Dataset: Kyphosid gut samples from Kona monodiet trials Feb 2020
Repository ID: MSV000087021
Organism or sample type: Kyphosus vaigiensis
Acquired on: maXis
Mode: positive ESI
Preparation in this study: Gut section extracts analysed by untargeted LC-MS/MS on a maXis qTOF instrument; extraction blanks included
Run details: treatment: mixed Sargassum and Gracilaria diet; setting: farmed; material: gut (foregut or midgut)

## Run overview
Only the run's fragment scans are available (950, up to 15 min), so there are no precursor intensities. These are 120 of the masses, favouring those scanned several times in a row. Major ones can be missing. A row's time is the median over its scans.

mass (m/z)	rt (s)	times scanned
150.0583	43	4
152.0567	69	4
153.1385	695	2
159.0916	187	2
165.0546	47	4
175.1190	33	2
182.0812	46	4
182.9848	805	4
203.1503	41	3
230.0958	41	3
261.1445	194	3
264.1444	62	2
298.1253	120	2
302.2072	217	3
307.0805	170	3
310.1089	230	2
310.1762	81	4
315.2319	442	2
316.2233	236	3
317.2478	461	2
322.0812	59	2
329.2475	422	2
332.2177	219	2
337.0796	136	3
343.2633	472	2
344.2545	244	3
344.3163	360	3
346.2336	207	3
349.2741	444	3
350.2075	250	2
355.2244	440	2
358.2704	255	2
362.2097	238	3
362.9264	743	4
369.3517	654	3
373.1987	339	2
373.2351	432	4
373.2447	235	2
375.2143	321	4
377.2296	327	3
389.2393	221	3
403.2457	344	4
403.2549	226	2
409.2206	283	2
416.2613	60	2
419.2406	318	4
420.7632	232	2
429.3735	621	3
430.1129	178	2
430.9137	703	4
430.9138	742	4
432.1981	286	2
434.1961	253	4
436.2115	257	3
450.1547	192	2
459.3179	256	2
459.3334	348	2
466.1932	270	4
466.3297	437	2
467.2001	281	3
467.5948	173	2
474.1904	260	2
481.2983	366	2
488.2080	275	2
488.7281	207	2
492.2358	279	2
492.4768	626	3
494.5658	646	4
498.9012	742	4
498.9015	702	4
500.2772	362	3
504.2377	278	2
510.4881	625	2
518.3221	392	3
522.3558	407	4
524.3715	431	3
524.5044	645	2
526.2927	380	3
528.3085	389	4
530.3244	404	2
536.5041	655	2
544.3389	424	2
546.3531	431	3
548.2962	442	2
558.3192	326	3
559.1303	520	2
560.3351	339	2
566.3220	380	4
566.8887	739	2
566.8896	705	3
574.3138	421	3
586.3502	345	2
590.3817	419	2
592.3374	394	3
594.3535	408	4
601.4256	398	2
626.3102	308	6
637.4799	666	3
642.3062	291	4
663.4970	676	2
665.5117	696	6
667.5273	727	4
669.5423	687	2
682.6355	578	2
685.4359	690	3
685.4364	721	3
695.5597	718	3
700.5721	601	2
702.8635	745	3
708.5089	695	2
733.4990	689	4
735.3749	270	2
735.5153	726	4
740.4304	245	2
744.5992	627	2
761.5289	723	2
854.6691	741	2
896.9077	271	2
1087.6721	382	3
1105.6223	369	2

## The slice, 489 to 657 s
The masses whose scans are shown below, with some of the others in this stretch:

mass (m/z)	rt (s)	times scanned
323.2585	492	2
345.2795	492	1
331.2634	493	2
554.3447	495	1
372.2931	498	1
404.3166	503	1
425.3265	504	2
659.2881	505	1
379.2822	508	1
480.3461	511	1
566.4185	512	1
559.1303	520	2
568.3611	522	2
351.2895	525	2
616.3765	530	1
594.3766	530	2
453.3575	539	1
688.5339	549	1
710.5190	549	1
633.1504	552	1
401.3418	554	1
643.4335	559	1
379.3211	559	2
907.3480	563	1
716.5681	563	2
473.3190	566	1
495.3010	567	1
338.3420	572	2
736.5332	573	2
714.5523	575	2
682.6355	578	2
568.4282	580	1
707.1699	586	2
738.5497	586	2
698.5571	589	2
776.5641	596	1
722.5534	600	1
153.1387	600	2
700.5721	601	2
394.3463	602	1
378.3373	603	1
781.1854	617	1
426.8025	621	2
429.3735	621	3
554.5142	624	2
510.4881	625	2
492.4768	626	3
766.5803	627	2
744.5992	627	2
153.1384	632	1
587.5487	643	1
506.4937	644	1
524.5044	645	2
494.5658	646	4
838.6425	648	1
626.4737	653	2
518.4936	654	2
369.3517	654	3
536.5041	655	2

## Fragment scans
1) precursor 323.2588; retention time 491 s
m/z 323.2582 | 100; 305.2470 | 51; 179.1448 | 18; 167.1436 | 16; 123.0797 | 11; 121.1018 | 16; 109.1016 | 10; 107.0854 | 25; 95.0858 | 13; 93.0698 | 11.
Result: Ion formula C20H35O3+; adduct and structure open. Confidence 0.99.
Peak assignments: 93.0698: C7H9+; 95.0858: C7H11+; 107.0854: C8H11+; 109.1016: C8H13+; 121.1018: C9H13+; 123.0797: C8H11O+; 167.1436: C11H19O+; 305.2470: C20H33O2+; 323.2582: C20H35O3+ precursor

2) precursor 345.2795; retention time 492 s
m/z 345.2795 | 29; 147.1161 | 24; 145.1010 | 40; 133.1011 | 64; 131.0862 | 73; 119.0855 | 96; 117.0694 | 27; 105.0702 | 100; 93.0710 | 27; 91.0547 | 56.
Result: Tentatively the lipid FA 22:4;O methyl ester (C23H38O3, [M+H-H2O]+). Confidence 0.56.
Peak assignments: 91.0547: C7H7+; 105.0702: C8H9+; 117.0694: C9H9+; 119.0855: C9H11+; 131.0862: C10H11+; 133.1011: C10H13+; 145.1010: C11H13+; 147.1161: C11H15+; 345.2795: C23H37O2+ precursor

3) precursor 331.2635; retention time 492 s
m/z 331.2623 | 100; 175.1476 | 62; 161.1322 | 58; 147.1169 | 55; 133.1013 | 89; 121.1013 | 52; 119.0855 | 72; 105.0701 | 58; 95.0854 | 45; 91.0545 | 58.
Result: Ion formula C22H35O2+; adduct and structure open. Confidence 1.00.
Peak assignments: 91.0545: C7H7+; 95.0854: C7H11+; 105.0701: C8H9+; 119.0855: C9H11+; 121.1013: C9H13+; 133.1013: C10H13+; 147.1169: C11H15+; 161.1322: C12H17+; 175.1476: C13H19+; 331.2623: C22H35O2+ precursor

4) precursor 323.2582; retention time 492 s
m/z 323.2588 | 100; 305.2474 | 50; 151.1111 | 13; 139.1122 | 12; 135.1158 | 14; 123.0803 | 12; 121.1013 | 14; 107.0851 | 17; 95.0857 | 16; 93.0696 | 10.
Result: Ion C20H35O3+, likely [M+H]+ of C20H34O3; structure open. Confidence 0.97.
Structure candidates for C20H34O3 [M+H]+, most likely first: 0.47 CCCc1oc(CCCCCCCCCCC(=O)O)c(C)c1C; 0.04 CC1=C(CCC(C)CCCC(C)CC(=O)O)C(C)(C)CCC1=O; 0.49 other
Peak assignments: 93.0696: C7H9+; 95.0857: C7H11+; 107.0851: C8H11+; 121.1013: C9H13+; 123.0803: C8H11O+; 139.1122: C9H15O+; 151.1111: C10H15O+; 305.2474: C20H33O2+; 323.2588: C20H35O3+ precursor

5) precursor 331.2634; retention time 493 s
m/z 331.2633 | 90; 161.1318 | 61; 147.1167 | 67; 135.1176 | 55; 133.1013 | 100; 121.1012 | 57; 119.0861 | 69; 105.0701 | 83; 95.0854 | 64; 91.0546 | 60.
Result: Ion C22H35O2+, likely [M+H]+ of C22H34O2; structure open. Confidence 0.79. Likely class: Fatty Acyls.
Peak assignments: 91.0546: C7H7+; 95.0854: C7H11+; 105.0701: C8H9+; 119.0861: C9H11+; 121.1012: C9H13+; 133.1013: C10H13+; 135.1176: C10H15+; 147.1167: C11H15+; 161.1318: C12H17+; 331.2633: C22H35O2+ precursor

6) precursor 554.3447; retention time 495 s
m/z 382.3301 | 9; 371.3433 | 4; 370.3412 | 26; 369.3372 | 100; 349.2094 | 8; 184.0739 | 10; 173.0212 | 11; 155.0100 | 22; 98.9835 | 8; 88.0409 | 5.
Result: Ion formula C26H53NO9P+; adduct and structure open. Confidence 1.00. Likely class: Glycerophospholipids.
Peak assignments: 98.9835: H4O4P+; 155.0100: C3H8O5P+; 173.0212: C3H10O6P+; 184.0739: C5H15NO4P+; 369.3372: C23H45O3+

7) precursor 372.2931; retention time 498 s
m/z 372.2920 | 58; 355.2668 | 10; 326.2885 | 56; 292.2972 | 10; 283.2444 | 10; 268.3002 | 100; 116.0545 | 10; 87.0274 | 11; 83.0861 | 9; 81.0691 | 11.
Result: Ion C21H42NO2S+, likely [M+H]+ of C21H41NO2S; structure open. Confidence 0.94. Likely class: Carboxylic acids and derivatives.
Structure candidates for C21H41NO2S [M+H]+, most likely first: 0.22 CCCCCCCCCCCCCCCCCC1NC(C(=O)O)CS1 (in silico); 0.78 other
Peak assignments: 81.0691: C6H9+; 83.0861: C6H11+; 268.3002: C18H38N+; 326.2885: C20H40NS+; 355.2668: C21H39O2S+; 372.2920: C21H42NO2S+ precursor

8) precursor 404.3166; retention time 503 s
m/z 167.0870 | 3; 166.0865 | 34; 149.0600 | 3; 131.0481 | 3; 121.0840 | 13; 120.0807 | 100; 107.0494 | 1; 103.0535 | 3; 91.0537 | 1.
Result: C25H41NO3, seen as [M+H]+. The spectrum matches Phe-C16:0, CCCCCCCCCCCCCCCC(=O)NC(Cc1ccccc1)C(=O)O (MSI level 2). Alternative with the same formula: FA 16:0 amide of phenylalanine.
Peak assignments: 103.0535: C8H7+; 107.0494: C7H7O+; 120.0807: C8H10N+; 149.0600: C9H9O2+; 166.0865: C9H12NO2+

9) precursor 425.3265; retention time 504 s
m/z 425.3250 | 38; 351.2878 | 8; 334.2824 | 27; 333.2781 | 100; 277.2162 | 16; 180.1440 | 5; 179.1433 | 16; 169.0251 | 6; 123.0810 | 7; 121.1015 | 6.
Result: Ion C25H45O5+, likely [M+H]+ of C25H44O5; structure open. Confidence 0.96. Likely class: Fatty Acyls.
Structure candidates for C25H44O5 [M+H]+, most likely first: 0.16 CCCCCc1oc(CCCCCCCCCCC(=O)OCC(O)CO)c(C)c1C (in silico); 0.05 CCCCCc1oc(CCCCCCCCCCC(=O)OC(CO)CO)c(C)c1C (in silico); 0.79 other
Peak assignments: 121.1015: C9H13+; 123.0810: C8H11O+; 179.1433: C12H19O+; 277.2162: C18H29O2+; 333.2781: C22H37O2+; 425.3250: C25H45O5+ precursor

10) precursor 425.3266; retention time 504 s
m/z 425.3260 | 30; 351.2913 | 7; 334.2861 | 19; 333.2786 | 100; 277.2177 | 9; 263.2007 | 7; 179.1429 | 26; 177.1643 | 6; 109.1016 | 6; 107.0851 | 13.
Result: Ion C25H45O5+, likely [M+H]+ of C25H44O5; structure open. Confidence 0.97. Likely class: Fatty Acyls.
Structure candidates for C25H44O5 [M+H]+, most likely first: 0.16 CCCCCc1oc(CCCCCCCCCCC(=O)OCC(O)CO)c(C)c1C (in silico); 0.05 CCCCCc1oc(CCCCCCCCCCC(=O)OC(CO)CO)c(C)c1C (in silico); 0.79 other
Peak assignments: 107.0851: C8H11+; 109.1016: C8H13+; 177.1643: C13H21+; 179.1429: C12H19O+; 263.2007: C17H27O2+; 333.2786: C22H37O2+; 334.2861: C22H38O2+•; 425.3260: C25H45O5+ precursor

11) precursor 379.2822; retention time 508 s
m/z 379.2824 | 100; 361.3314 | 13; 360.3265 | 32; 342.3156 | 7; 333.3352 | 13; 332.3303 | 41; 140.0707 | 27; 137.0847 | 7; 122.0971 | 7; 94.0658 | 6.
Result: By mass alone: 140.0707 C7H10NO2+.

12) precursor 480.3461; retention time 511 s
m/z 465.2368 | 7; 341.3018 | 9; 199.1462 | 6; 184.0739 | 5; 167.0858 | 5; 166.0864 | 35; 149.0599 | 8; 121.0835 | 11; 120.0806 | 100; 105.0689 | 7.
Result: Ion C31H46NO3+, likely [M+H]+ of C31H45NO3; structure open. Confidence 0.97. Likely class: Carboxylic acids and derivatives.
Peak assignments: 120.0806: C8H10N+; 149.0599: C9H9O2+; 166.0864: C9H12NO2+; 167.0858: C13H11+

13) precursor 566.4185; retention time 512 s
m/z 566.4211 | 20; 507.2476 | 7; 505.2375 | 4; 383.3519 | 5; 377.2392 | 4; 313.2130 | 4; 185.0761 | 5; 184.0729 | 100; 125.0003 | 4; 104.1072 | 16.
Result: Lipid: LPC 21:0 (C29H60NO7P, [M+H]+).
Peak assignments: 104.1072: C5H14NO+; 184.0729: C5H15NO4P+; 383.3519: C24H47O3+; 566.4211: C29H61NO7P+ precursor

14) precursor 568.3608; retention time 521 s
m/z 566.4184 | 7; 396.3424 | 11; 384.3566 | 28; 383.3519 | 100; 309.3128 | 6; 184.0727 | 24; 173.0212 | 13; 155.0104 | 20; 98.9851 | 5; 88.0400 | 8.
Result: Tentatively the lipid LPS 21:0 (C27H54NO9P, [M+H]+). Confidence 0.70.
Peak assignments: 88.0400: C3H6NO2+; 98.9851: H4O4P+; 155.0104: C3H8O5P+; 173.0212: C3H10O6P+; 184.0727: C5H15NO4P+; 383.3519: C24H47O3+

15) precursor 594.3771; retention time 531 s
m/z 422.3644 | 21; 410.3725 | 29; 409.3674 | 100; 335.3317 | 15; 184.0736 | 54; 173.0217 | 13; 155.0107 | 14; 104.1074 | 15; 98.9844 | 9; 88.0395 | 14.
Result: Ion C29H57NO9P+, likely [M+H]+ of C29H56NO9P; structure open. Confidence 0.96. Likely class: Glycerophospholipids.
Peak assignments: 88.0395: C3H6NO2+; 98.9844: H4O4P+; 104.1074: C5H14NO+; 155.0107: C3H8O5P+; 173.0217: C3H10O6P+; 184.0736: C5H15NO4P+; 335.3317: C23H43O+; 409.3674: C26H49O3+

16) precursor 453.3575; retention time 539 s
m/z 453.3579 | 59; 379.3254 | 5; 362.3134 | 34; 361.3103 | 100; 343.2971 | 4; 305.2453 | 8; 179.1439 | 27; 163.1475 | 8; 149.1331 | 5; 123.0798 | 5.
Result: Ion formula C27H49O5+; adduct and structure open. Confidence 0.98.
Peak assignments: 123.0798: C8H11O+; 149.1331: C11H17+; 163.1475: C12H19+; 179.1439: C12H19O+; 361.3103: C24H41O2+; 453.3579: C27H49O5+ precursor

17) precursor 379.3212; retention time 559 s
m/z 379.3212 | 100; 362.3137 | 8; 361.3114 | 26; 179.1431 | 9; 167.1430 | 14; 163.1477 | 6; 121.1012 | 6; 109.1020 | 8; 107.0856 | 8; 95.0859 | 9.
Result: Ion C24H43O3+, likely [M+H]+ of C24H42O3; structure open. Confidence 0.95.
Structure candidates for C24H42O3 [M+H]+, most likely first: 0.47 CCCCCc1oc(CCCCCCCCCCCCC(=O)O)c(C)c1C; 0.05 13-(5-hexyl-4-methylfuran-2-yl)tridecanoic acid, CCCCCCc1oc(CCCCCCCCCCCCC(=O)O)cc1C; 0.04 15-(2,6,6-trimethyl-3-oxocyclohexen-1-yl)pentadecanoic acid, CC1=C(CCCCCCCCCCCCCCC(=O)O)C(C)(C)CCC1=O; 0.44 other
Peak assignments: 95.0859: C7H11+; 107.0856: C8H11+; 109.1020: C8H13+; 121.1012: C9H13+; 163.1477: C12H19+; 167.1430: C11H19O+; 179.1431: C12H19O+; 361.3114: C24H41O2+; 379.3212: C24H43O3+ precursor

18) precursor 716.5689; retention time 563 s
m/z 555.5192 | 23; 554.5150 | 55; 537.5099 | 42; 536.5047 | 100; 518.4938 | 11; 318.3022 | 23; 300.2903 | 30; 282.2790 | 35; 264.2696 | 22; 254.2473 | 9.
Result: Ion C40H78NO9+, likely [M+H]+ of C40H77NO9; structure open. Confidence 0.97. Likely class: Sphingolipids.
Peak assignments: 254.2473: C16H32NO+; 264.2696: C18H34N+; 282.2790: C18H36NO+; 300.2903: C18H38NO2+; 518.4938: C34H64NO2+; 536.5047: C34H66NO3+; 554.5150: C34H68NO4+

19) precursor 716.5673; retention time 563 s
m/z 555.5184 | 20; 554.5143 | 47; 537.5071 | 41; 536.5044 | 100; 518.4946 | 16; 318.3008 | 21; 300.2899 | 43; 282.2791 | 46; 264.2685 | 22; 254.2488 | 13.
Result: Ion C40H78NO9+, likely [M+H]+ of C40H77NO9; structure open. Confidence 0.96. Likely class: Sphingolipids.
Peak assignments: 254.2488: C16H32NO+; 264.2685: C18H34N+; 282.2791: C18H36NO+; 300.2899: C18H38NO2+; 318.3008: C18H40NO3+; 518.4946: C34H64NO2+; 536.5044: C34H66NO3+; 554.5143: C34H68NO4+

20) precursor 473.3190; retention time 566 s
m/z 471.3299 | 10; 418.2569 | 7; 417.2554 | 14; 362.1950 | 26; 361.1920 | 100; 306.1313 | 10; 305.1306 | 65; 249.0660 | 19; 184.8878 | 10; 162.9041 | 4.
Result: Ion C29H46O3P+, likely [M+H]+ of C29H45O3P; structure open. Confidence 0.94. Likely class: Benzene and substituted derivatives.
Structure candidates for C29H45O3P [M+H]+, most likely first: 0.25 CC(C)(C)c1ccc(OP(C)(=O)Oc2ccc(C(C)(C)C)cc2C(C)(C)C)c(C(C)(C)C)c1; 0.14 bis(2,4-ditert-butylphenyl) methyl phosphite, COP(Oc1ccc(C(C)(C)C)cc1C(C)(C)C)Oc1ccc(C(C)(C)C)cc1C(C)(C)C; 0.11 Cc1cc(C(C)(C)C)c(OP(O)Oc2ccc(C(C)(C)C)cc2C(C)(C)C)c(C(C)(C)C)c1; 0.50 other
Peak assignments: 305.1306: C17H22O3P+; 361.1920: C21H30O3P+; 417.2554: C25H38O3P+

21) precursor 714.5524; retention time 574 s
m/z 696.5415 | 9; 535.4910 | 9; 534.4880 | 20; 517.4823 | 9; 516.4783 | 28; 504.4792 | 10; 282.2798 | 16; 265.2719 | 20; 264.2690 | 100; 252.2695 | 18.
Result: Tentatively the lipid HexCer 34:2;O3 (C40H75NO9, [M+H]+). Confidence 0.57.
Peak assignments: 252.2695: C17H34N+; 264.2690: C18H34N+; 282.2798: C18H36NO+; 504.4792: C33H62NO2+; 516.4783: C34H62NO2+; 534.4880: C34H64NO3+; 696.5415: C40H74NO8+

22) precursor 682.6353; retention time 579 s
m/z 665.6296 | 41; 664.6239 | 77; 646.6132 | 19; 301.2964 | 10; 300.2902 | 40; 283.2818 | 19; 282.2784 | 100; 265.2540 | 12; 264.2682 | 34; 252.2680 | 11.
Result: Tentatively the lipid Cer 42:1;O4 (C42H83NO5, [M+H]+). Confidence 0.52.
Peak assignments: 252.2680: C17H34N+; 264.2682: C18H34N+; 282.2784: C18H36NO+; 300.2902: C18H38NO2+; 646.6132: C42H80NO3+; 664.6239: C42H82NO4+

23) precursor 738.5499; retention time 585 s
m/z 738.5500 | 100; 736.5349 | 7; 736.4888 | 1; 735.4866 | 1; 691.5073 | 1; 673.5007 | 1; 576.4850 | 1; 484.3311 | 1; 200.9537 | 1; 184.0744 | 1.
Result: Tentative composition C40H77NNaO9+. A better scan would help confirm this.

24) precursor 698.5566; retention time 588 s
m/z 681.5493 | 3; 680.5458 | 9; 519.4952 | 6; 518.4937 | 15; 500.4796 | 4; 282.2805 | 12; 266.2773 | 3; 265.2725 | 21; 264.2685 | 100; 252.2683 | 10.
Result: [M+H]+ of HexCer 18:1;O2/16:1, C40H75NO8 (rule-based lipid annotation).
Peak assignments: 252.2683: C17H34N+; 264.2685: C18H34N+; 518.4937: C34H64NO2+; 680.5458: C40H74NO7+

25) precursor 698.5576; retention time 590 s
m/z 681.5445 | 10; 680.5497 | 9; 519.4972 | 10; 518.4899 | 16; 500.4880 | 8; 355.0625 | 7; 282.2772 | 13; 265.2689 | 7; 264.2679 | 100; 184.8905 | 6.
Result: The fragments point to hexosylceramide: HexCer 18:1;O2/16:1, C40H75NO8, [M+H]+.
Peak assignments: 264.2679: C18H34N+

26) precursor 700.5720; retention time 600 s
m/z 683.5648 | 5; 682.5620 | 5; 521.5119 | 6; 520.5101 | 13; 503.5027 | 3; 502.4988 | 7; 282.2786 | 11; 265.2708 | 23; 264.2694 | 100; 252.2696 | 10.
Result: HexCer 18:1;O2/16:0, C40H77NO8, [M+H]+; hexosylceramide by its class-specific fragments.
Peak assignments: 252.2696: C17H34N+; 264.2694: C18H34N+; 282.2786: C18H36NO+; 502.4988: C34H64NO+; 520.5101: C34H66NO2+; 682.5620: C40H76NO7+

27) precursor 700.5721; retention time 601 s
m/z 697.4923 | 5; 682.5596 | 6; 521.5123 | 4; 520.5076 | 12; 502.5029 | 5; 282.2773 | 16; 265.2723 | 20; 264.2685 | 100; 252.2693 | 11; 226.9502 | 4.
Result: hexosylceramide; HexCer 18:1;O2/16:0; C40H77NO8; [M+H]+.
Peak assignments: 252.2693: C17H34N+; 264.2685: C18H34N+; 520.5076: C34H66NO2+

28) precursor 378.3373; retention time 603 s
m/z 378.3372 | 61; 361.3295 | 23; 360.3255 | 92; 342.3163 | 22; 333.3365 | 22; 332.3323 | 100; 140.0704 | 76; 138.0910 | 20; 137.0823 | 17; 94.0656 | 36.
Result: Ion C24H44NO2+, likely [M+H]+ of C24H43NO2; structure open. Confidence 0.83.
Peak assignments: 94.0656: C6H8N+; 138.0910: C8H12NO+; 140.0704: C7H10NO2+; 332.3323: C23H42N+; 342.3163: C24H40N+; 360.3255: C24H42NO+; 378.3372: C24H44NO2+ precursor

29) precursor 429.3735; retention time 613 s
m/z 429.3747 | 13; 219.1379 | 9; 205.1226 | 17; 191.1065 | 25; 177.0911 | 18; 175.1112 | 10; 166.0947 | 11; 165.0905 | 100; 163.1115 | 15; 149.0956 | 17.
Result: Ion formula C29H49O2+; adduct and structure open. Confidence 0.98. Likely class: Prenol lipids.
Structure candidates for C29H48O2 [M+H]+, most likely first: 0.26 Cc1c(C)c2c(c(C)c1O)CCC(C)(C=CCC(C)CCCC(C)CCCC(C)C)O2; 0.74 other
Peak assignments: 149.0956: C10H13O+; 163.1115: C11H15O+; 165.0905: C10H13O2+; 175.1112: C12H15O+; 177.0911: C11H13O2+; 191.1065: C12H15O2+; 205.1226: C13H17O2+; 219.1379: C14H19O2+; 429.3747: C29H49O2+ precursor

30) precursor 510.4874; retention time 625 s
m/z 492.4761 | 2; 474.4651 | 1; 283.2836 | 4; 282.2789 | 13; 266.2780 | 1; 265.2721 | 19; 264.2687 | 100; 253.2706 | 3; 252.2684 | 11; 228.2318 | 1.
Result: Lipid: Cer 18:1;O2/14:0 (C32H63NO3, [M+H]+). Double-bond positions are not determined.
Peak assignments: 252.2684: C17H34N+; 264.2687: C18H34N+; 282.2789: C18H36NO+

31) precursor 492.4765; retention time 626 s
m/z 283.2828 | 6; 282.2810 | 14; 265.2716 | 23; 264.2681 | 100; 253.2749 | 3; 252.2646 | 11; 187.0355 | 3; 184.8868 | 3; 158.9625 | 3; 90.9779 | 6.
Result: Comes out with scan 30, and together they fit one molecule, C32H63NO3, as [M+H]+ there and [M+H-H2O]+ here. Fragments are those of a ceramide. Mass fits Cer 18:1;O2/14:0, C32H63NO3, as [M+H-H2O]+.
Peak assignments: 264.2681: C18H34N+

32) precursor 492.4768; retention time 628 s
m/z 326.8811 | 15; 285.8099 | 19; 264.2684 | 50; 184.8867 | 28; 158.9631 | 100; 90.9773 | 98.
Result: Elutes with scan 30, and the two masses fit one molecule, C32H63NO3, as [M+H]+ there and [M+H-H2O]+ here. The fragments point to ceramide: Cer 18:1;O2/14:0, C32H63NO3, [M+H-H2O]+.
Peak assignments: 264.2684: C18H34N+

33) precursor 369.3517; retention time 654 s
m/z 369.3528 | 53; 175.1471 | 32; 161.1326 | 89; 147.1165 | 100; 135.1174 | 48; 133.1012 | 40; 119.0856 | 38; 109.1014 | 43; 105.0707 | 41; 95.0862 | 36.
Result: Ion formula C27H45+; adduct and structure open. Confidence 1.00. Likely class: Steroids and steroid derivatives.
Peak assignments: 95.0862: C7H11+; 105.0707: C8H9+; 109.1014: C8H13+; 119.0856: C9H11+; 133.1012: C10H13+; 135.1174: C10H15+; 147.1165: C11H15+; 161.1326: C12H17+; 369.3528: C27H45+ precursor

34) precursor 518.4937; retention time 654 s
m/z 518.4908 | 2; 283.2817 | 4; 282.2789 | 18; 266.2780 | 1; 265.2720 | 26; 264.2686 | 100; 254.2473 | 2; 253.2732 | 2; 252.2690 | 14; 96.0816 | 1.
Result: Level 3: Cer 18:1;O2/16:1 | C34H65NO3 | [M+H-H2O]+.
Peak assignments: 252.2690: C17H34N+; 264.2686: C18H34N+; 282.2789: C18H36NO+; 518.4908: C34H64NO2+ precursor

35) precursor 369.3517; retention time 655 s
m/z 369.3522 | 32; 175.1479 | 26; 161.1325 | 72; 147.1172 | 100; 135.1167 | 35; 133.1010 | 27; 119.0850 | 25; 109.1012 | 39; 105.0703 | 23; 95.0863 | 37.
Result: Ion formula C27H45+; adduct and structure open. Confidence 1.00. Likely class: Steroids and steroid derivatives.
Peak assignments: 95.0863: C7H11+; 105.0703: C8H9+; 109.1012: C8H13+; 119.0850: C9H11+; 133.1010: C10H13+; 135.1167: C10H15+; 147.1172: C11H15+; 161.1325: C12H17+; 175.1479: C13H19+; 369.3522: C27H45+ precursor

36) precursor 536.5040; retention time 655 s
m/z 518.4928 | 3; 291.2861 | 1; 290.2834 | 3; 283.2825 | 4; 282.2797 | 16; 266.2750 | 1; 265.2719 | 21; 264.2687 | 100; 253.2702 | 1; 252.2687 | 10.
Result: Appears at about the same time as scan 34, and together they fit one molecule, C34H65NO3, as [M+H-H2O]+ there and [M+H]+ here. ceramide; Cer 18:1;O2/16:1; C34H65NO3; [M+H]+.
Peak assignments: 252.2687: C17H34N+; 264.2687: C18H34N+; 282.2797: C18H36NO+

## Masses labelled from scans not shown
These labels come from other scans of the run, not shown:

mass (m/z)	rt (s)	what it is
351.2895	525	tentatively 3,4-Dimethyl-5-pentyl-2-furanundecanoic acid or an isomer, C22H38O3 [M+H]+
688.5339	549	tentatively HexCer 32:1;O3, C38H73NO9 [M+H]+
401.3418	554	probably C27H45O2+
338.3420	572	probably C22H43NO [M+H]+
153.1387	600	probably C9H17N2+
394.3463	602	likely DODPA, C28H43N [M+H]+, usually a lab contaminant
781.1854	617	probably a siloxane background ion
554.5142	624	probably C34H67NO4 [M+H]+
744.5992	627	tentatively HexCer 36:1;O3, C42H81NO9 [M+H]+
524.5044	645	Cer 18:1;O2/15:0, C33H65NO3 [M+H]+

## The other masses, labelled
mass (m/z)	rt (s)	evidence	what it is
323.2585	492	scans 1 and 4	probably C20H34O3 [M+H]+
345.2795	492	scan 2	tentatively FA 22:4;O methyl ester, C23H38O3 [M+H-H2O]+
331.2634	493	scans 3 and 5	probably C22H34O2 [M+H]+
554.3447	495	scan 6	C26H53NO9P+
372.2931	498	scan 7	probably C21H41NO2S [M+H]+
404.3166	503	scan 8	putatively Phe-C16:0 or an isomer, C25H41NO3 [M+H]+
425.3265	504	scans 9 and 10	probably C25H44O5 [M+H]+
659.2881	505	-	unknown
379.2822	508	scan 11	unknown
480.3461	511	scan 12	probably C31H45NO3 [M+H]+
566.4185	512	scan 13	LPC 21:0, C29H60NO7P [M+H]+
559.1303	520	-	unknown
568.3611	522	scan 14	tentatively LPS 21:0, C27H54NO9P [M+H]+
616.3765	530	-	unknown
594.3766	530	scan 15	probably C29H56NO9P [M+H]+
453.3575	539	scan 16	C27H49O5+
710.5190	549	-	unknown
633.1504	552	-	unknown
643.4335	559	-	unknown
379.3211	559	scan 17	probably C24H42O3 [M+H]+
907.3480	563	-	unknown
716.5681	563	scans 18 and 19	probably C40H77NO9 [M+H]+
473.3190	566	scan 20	probably C29H45O3P [M+H]+
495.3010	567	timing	probably [M+Na]+ of the molecule that gives 473.3190 (C29H45O3P)
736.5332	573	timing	probably [M+Na]+ of the molecule that gives 714.5523 (tentatively HexCer 34:2;O3)
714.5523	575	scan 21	tentatively HexCer 34:2;O3, C40H75NO9 [M+H]+
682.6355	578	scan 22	tentatively Cer 42:1;O4, C42H83NO5 [M+H]+
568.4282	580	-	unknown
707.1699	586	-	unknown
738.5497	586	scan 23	tentatively C40H77NNaO9+
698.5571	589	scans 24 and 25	HexCer 18:1;O2/16:1, C40H75NO8 [M+H]+
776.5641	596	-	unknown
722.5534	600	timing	probably [M+Na]+ of the molecule that gives 700.5721 (HexCer 18:1;O2/16:0)
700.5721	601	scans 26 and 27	HexCer 18:1;O2/16:0, C40H77NO8 [M+H]+
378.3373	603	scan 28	probably C24H43NO2 [M+H]+
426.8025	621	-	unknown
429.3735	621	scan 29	C29H49O2+
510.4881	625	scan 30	Cer 18:1;O2/14:0, C32H63NO3 [M+H]+
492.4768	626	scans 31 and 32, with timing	probably [M+H-H2O]+ of the molecule that gives 510.4881 (Cer 18:1;O2/14:0)
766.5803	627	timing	probably [M+Na]+ of the molecule that gives 744.5992 (tentatively HexCer 36:1;O3)
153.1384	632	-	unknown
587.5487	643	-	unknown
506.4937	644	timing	probably [M+H-H2O]+ of the molecule that gives 524.5044 (Cer 18:1;O2/15:0)
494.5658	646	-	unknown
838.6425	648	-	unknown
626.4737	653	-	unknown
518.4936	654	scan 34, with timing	probably [M+H-H2O]+ of the molecule that gives 536.5041 (Cer 18:1;O2/16:1)
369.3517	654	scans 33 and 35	C27H45+
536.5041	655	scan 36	Cer 18:1;O2/16:1, C34H65NO3 [M+H]+

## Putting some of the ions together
- At 566 s, 2 masses probably come from one molecule, C29H45O3P: 473.3190 [M+H]+ and 495.3010 [M+Na]+.
- At 575 s, 2 masses probably come from one molecule, tentatively HexCer 34:2;O3 (C40H75NO9): 714.5523 [M+H]+ and 736.5332 [M+Na]+.
- At 601 s, 2 masses probably come from one molecule, HexCer 18:1;O2/16:0 (C40H77NO8): 700.5721 [M+H]+ and 722.5534 [M+Na]+.
- At 625 s, 2 masses probably come from one molecule, Cer 18:1;O2/14:0 (C32H63NO3): 510.4881 [M+H]+ and 492.4768 [M+H-H2O]+.
- At 627 s, 2 masses probably come from one molecule, tentatively HexCer 36:1;O3 (C42H81NO9): 744.5992 [M+H]+ and 766.5803 [M+Na]+.
- At 645 s, 2 masses probably come from one molecule, Cer 18:1;O2/15:0 (C33H65NO3): 524.5044 [M+H]+ and 506.4937 [M+H-H2O]+.
- At 655 s, 2 masses probably come from one molecule, Cer 18:1;O2/16:1 (C34H65NO3): 536.5041 [M+H]+ and 518.4936 [M+H-H2O]+.